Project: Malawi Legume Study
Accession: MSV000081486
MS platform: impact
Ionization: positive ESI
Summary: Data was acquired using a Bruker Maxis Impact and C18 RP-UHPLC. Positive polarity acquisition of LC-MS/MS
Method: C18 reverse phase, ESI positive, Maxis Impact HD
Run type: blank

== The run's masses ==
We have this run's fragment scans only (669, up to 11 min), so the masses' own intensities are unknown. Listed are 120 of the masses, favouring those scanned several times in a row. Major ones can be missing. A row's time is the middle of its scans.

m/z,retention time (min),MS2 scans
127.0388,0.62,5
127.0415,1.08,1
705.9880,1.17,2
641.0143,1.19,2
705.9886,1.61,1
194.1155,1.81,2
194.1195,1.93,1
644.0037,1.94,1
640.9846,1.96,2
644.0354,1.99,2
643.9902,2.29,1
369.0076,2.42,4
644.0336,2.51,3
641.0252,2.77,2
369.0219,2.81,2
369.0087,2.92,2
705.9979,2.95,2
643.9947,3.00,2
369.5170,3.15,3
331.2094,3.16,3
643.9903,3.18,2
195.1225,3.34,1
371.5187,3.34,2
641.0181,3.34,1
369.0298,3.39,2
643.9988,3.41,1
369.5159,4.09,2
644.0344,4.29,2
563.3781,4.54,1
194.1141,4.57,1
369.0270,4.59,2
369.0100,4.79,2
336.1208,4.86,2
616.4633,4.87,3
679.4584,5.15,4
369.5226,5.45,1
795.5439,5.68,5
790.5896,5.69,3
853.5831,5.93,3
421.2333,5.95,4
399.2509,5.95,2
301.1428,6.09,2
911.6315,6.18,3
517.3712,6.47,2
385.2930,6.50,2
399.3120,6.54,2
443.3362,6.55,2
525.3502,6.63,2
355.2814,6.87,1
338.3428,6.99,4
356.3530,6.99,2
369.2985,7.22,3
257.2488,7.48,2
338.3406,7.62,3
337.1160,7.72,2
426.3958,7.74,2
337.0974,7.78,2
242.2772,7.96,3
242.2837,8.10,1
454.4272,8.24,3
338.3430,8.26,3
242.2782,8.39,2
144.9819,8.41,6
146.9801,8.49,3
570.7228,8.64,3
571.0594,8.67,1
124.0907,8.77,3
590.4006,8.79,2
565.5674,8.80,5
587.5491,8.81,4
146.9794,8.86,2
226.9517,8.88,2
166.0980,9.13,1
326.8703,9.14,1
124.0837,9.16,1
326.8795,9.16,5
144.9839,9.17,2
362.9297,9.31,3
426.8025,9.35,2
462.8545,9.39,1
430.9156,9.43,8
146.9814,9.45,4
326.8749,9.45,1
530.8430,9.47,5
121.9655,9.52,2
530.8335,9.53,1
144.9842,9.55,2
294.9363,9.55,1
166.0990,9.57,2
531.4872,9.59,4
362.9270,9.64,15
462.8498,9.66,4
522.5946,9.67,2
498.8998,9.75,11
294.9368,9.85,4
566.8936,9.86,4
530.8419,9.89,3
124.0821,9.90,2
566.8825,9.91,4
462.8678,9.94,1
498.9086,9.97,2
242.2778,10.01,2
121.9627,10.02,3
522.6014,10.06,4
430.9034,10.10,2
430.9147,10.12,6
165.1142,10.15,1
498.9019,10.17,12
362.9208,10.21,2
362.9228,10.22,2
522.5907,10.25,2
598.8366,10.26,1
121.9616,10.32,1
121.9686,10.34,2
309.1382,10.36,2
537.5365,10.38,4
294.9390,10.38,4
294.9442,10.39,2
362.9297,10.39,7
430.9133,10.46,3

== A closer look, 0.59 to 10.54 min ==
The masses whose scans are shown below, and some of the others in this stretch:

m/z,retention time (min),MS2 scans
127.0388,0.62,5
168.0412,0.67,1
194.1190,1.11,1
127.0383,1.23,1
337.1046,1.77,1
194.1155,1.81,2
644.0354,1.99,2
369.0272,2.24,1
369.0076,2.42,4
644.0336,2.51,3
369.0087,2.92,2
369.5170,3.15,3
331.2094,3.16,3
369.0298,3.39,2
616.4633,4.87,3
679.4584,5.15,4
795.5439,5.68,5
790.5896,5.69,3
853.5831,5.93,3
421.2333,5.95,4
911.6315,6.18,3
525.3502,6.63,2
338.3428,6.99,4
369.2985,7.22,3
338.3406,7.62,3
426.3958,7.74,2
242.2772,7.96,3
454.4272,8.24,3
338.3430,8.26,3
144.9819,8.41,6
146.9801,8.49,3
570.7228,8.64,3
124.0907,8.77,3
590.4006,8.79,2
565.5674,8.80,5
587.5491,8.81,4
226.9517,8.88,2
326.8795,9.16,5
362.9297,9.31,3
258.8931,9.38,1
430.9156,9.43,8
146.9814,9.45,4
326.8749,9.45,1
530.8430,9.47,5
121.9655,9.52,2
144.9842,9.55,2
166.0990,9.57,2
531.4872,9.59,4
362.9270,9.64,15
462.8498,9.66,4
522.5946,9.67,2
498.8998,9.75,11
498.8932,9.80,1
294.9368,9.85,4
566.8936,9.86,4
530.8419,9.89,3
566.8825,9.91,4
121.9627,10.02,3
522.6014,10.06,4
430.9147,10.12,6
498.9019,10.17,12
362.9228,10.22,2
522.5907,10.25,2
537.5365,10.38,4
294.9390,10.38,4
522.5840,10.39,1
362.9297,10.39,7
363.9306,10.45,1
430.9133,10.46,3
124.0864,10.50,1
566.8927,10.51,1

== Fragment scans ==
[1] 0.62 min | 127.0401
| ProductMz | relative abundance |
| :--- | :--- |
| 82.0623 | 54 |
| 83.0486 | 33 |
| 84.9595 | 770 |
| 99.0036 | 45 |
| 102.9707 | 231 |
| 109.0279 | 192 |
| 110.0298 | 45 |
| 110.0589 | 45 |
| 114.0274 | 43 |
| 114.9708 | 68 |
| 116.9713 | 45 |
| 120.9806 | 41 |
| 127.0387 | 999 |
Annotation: Assigned product ions: 109.0279 C6H5O2+, 83.0486 C5H7O+. Best ion formula, uncertain: C6H7O3+.

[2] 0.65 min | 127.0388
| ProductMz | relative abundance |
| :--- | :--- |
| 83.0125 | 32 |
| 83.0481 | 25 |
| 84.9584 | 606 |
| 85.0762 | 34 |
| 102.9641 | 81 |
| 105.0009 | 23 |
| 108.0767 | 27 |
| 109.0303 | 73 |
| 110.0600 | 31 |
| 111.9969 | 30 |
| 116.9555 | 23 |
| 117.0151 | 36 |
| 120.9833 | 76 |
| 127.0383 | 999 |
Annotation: Reads as inorganic or metal-containing ion. Confidence 0.80.

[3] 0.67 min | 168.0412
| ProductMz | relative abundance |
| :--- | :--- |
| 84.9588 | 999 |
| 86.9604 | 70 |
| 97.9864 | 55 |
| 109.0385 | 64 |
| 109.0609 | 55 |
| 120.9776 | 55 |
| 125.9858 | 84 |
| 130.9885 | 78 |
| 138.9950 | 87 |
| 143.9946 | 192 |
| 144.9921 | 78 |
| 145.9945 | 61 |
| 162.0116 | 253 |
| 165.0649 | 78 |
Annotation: Best ion formula, uncertain: C9H7NNaO+. Another ion of the same compound would help confirm this. Some main peaks are unassigned, so the spectrum may be mixed.

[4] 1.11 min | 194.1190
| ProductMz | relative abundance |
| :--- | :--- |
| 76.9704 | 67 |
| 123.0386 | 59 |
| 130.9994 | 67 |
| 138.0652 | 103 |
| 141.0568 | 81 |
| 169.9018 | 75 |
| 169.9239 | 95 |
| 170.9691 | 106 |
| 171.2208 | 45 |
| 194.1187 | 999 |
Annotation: Best ion formula, uncertain: C11H16NO2+. This scan alone may not settle the call.

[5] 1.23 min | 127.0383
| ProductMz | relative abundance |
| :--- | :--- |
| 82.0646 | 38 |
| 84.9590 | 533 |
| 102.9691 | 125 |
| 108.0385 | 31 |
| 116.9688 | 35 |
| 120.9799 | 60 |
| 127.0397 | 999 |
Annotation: Reads as inorganic or metal-containing ion. Confidence 0.80.

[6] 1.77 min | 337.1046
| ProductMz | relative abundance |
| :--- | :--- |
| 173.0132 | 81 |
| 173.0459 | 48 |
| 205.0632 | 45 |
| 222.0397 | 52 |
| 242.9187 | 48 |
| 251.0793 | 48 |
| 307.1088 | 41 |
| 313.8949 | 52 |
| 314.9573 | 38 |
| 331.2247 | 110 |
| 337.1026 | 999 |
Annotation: Best ion formula, uncertain: C18H18NaO5+. Another ion of the same compound would help confirm this.

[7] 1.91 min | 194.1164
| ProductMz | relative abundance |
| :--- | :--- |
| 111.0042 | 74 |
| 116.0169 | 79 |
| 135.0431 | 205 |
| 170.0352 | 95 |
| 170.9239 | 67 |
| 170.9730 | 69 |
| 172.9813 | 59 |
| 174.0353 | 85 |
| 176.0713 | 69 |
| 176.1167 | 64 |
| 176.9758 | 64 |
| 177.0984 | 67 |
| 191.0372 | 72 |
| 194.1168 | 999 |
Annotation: Best ion formula, uncertain: C11H16NO2+. This scan alone may not settle the call.

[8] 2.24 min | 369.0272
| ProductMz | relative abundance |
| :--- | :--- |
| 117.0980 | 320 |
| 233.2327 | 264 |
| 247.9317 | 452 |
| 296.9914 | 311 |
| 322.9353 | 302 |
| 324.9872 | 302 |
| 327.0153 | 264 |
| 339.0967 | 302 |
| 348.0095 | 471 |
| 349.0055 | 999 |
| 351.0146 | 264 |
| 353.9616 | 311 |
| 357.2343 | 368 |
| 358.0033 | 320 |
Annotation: Precursor loses H2O to 351.0146, C2H2O to 327.0153.

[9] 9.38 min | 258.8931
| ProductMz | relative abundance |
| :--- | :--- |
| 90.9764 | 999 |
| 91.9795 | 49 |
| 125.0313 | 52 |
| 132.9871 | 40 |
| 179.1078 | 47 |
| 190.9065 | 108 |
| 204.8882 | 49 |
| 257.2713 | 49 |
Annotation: Best ion formula, uncertain: C4HClKN4OS2+. This scan alone may not settle the call. Some main peaks are unassigned, so the spectrum may be mixed.

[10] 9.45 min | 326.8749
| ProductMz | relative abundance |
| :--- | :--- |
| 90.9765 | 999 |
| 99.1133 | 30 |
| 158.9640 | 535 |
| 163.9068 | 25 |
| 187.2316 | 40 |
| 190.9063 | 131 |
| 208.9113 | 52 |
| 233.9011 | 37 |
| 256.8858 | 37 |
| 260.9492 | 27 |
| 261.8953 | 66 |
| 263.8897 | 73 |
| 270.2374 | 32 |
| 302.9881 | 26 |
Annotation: Probably not a sample metabolite as such: salt cluster ion, C2H6O6Cl2Na4K+. Confidence 0.97.

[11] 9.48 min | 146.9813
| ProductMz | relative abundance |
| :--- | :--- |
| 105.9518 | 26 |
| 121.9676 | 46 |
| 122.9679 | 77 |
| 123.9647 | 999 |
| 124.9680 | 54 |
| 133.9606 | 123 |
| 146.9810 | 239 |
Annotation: Reads as inorganic or metal-containing ion. Confidence 0.80.

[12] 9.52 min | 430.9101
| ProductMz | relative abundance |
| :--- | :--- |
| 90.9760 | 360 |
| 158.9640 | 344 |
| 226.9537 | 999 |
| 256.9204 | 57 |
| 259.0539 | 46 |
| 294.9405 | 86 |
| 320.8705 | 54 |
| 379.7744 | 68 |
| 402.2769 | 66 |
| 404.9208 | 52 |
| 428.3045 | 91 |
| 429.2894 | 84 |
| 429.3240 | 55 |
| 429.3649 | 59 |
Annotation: Reads as salt cluster ion. This scan alone may not settle the call. Confidence 0.68.

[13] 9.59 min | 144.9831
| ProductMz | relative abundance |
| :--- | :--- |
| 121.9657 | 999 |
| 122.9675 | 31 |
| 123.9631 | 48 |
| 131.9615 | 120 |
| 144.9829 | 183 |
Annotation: Best ion formula, uncertain: C5H2N2NaS+. This scan alone may not settle the call. Some main peaks are unassigned, so the spectrum may be mixed.

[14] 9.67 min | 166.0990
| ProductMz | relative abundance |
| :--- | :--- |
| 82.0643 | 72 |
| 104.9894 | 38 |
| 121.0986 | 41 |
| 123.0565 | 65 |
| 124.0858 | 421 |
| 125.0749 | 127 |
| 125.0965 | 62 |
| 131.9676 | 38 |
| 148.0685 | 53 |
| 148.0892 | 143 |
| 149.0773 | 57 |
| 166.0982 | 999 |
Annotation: Best ion formula, uncertain: C8H12N3O+. This scan alone may not settle the call. Confidence 0.62.

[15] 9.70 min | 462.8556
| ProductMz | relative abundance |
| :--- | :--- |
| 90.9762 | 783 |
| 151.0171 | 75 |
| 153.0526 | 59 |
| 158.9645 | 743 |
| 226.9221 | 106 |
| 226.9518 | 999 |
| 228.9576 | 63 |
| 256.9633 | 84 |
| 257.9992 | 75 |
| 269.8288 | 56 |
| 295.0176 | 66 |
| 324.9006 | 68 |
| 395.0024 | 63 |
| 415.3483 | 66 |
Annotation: Reads as inorganic or metal-containing ion. Confidence 0.80.

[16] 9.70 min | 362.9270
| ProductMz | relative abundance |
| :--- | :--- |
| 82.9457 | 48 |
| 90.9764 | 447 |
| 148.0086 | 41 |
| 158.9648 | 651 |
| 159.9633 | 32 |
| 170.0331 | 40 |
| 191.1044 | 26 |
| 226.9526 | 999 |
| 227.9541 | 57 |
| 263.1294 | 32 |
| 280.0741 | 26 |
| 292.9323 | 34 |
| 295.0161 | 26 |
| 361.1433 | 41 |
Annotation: Reads as salt cluster ion. Confidence 0.80.

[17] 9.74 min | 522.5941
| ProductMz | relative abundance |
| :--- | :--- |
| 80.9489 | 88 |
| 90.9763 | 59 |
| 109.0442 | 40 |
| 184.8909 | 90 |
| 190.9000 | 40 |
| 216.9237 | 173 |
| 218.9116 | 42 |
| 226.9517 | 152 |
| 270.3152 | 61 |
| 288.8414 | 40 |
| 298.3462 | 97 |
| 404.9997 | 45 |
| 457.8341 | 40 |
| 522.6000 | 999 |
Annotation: Best ion formula, uncertain: C36H76N+. This scan alone may not settle the call.

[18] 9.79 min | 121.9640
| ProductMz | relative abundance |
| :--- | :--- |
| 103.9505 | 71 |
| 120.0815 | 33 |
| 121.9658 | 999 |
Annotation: Reads as inorganic or metal-containing ion. This scan alone may not settle the call. Confidence 0.51.

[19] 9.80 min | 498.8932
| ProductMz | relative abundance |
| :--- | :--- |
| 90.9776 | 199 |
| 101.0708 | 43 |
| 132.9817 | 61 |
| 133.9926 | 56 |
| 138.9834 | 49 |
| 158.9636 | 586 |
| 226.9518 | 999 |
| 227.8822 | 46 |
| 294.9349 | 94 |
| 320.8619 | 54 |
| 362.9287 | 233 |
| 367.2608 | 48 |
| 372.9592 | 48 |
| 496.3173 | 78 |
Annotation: Reads as inorganic or metal-containing ion. Confidence 0.80.

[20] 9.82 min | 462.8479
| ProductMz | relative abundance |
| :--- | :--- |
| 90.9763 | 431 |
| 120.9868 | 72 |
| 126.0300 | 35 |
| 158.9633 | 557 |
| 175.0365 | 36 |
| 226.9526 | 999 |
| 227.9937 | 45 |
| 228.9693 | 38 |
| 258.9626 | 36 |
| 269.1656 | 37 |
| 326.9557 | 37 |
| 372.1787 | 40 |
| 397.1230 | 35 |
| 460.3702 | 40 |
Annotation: Reads as inorganic or metal-containing ion. This scan alone may not settle the call. Confidence 0.70.

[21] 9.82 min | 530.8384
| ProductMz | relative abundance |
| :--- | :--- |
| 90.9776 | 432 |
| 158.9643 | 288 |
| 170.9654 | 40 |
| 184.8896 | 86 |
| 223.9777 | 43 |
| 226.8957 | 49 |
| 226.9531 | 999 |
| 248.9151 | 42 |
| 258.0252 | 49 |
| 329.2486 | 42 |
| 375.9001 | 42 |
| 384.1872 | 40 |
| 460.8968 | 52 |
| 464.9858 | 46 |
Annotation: Reads as inorganic or metal-containing ion. This scan alone may not settle the call. Confidence 0.75.

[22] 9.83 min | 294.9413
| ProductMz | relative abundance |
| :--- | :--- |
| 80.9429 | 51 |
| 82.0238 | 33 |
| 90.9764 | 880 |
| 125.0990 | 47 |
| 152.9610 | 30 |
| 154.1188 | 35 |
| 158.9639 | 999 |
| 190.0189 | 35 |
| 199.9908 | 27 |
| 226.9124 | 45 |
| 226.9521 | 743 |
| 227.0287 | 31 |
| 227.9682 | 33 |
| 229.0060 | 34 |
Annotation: Reads as salt cluster ion. Confidence 0.97.

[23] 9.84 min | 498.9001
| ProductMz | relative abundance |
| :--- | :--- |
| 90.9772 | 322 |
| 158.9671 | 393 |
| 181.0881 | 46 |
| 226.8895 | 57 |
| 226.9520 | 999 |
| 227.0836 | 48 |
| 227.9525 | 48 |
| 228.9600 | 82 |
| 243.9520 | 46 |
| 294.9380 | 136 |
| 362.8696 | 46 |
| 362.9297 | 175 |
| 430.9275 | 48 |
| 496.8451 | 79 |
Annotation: Reads as salt cluster ion. Confidence 0.80.

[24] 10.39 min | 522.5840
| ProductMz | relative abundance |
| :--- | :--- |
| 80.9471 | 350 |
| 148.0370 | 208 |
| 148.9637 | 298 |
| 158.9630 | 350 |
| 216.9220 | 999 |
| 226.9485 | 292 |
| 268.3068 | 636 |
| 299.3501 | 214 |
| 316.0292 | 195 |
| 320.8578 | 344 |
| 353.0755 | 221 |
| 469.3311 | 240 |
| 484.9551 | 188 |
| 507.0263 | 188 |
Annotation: No annotation.

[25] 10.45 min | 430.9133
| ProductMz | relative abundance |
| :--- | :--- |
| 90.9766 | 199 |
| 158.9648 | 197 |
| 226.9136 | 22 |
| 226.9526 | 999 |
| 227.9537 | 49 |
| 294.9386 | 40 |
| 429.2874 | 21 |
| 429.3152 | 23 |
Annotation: Reads as salt cluster ion. Confidence 0.80.

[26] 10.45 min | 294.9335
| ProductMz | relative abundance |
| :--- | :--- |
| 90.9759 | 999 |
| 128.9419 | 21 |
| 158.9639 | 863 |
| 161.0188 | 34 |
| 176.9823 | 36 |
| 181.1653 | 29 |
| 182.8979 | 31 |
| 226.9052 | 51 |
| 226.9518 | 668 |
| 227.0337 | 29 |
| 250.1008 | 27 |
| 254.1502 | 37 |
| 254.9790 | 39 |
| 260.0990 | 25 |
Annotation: Reads as inorganic or metal-containing ion. Confidence 0.80.

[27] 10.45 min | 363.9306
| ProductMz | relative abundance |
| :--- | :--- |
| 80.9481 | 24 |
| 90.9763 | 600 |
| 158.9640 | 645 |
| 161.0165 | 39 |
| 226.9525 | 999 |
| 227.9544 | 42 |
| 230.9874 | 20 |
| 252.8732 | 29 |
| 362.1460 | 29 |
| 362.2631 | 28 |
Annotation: Reads as inorganic or metal-containing ion. Confidence 0.80.

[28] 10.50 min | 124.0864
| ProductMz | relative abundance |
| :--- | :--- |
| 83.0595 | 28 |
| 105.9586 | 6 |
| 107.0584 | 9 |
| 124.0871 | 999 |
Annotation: The ion is C6H10N3+. This scan alone may not settle the call. Confidence 0.91.

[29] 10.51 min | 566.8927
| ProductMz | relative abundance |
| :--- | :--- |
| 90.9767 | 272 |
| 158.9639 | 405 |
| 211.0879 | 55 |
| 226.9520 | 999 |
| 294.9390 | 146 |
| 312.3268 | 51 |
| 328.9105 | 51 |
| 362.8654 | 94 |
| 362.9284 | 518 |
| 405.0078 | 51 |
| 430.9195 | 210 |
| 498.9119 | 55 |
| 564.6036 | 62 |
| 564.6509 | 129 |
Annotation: Reads as salt cluster ion. Confidence 0.80.

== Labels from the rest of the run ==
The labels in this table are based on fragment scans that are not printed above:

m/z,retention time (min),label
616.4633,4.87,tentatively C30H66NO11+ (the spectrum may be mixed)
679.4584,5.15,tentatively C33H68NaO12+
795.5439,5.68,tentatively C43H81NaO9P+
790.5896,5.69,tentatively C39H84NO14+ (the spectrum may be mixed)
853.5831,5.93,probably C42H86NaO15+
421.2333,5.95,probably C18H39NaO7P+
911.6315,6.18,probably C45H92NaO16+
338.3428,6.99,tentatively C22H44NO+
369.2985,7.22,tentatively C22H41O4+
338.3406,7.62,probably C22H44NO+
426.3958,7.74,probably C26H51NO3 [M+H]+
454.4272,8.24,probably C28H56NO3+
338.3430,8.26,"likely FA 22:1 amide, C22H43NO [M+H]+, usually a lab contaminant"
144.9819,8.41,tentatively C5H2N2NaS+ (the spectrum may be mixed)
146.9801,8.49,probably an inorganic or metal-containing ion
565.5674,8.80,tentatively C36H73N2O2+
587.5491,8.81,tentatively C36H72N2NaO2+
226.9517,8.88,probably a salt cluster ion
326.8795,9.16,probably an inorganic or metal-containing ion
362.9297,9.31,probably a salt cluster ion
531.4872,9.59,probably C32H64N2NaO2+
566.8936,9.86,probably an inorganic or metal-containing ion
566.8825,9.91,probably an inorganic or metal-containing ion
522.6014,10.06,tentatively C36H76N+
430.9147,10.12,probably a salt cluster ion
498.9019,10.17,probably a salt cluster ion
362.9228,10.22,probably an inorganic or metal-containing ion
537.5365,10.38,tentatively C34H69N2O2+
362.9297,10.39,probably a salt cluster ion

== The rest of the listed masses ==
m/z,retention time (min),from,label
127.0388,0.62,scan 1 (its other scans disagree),tentatively C6H7O3+
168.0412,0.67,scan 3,tentatively C9H7NNaO+ (the spectrum may be mixed)
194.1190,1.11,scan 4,tentatively C11H16NO2+
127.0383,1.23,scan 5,probably an inorganic or metal-containing ion
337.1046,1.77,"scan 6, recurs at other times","tentatively C18H18NaO5+ (perhaps background, or a peak's tail)"
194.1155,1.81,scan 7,tentatively C11H16NO2+
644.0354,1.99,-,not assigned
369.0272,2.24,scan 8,not assigned
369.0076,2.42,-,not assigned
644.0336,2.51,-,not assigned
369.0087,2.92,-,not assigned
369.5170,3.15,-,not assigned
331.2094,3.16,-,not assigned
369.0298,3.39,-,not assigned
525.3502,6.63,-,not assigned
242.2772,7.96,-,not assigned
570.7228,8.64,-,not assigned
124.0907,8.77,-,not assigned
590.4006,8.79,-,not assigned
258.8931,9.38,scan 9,tentatively C4HClKN4OS2+ (the spectrum may be mixed)
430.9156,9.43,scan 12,probably a salt cluster ion
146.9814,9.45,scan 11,probably an inorganic or metal-containing ion
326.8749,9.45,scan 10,probably a salt cluster ion
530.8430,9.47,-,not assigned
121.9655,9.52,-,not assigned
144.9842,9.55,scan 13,tentatively C5H2N2NaS+ (the spectrum may be mixed)
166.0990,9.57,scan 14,tentatively C8H12N3O+
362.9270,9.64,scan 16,probably a salt cluster ion
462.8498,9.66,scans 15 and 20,probably an inorganic or metal-containing ion
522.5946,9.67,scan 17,tentatively C36H76N+
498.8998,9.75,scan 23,probably a salt cluster ion
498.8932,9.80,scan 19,probably an inorganic or metal-containing ion
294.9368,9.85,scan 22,probably a salt cluster ion
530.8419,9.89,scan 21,probably an inorganic or metal-containing ion
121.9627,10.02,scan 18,probably an inorganic or metal-containing ion
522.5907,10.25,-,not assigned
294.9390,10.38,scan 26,probably an inorganic or metal-containing ion
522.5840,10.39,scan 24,not assigned
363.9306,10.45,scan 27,probably an inorganic or metal-containing ion
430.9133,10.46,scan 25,probably a salt cluster ion
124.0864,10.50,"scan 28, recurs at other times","probably C6H10N3+ (perhaps background, or a peak's tail)"
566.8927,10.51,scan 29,probably a salt cluster ion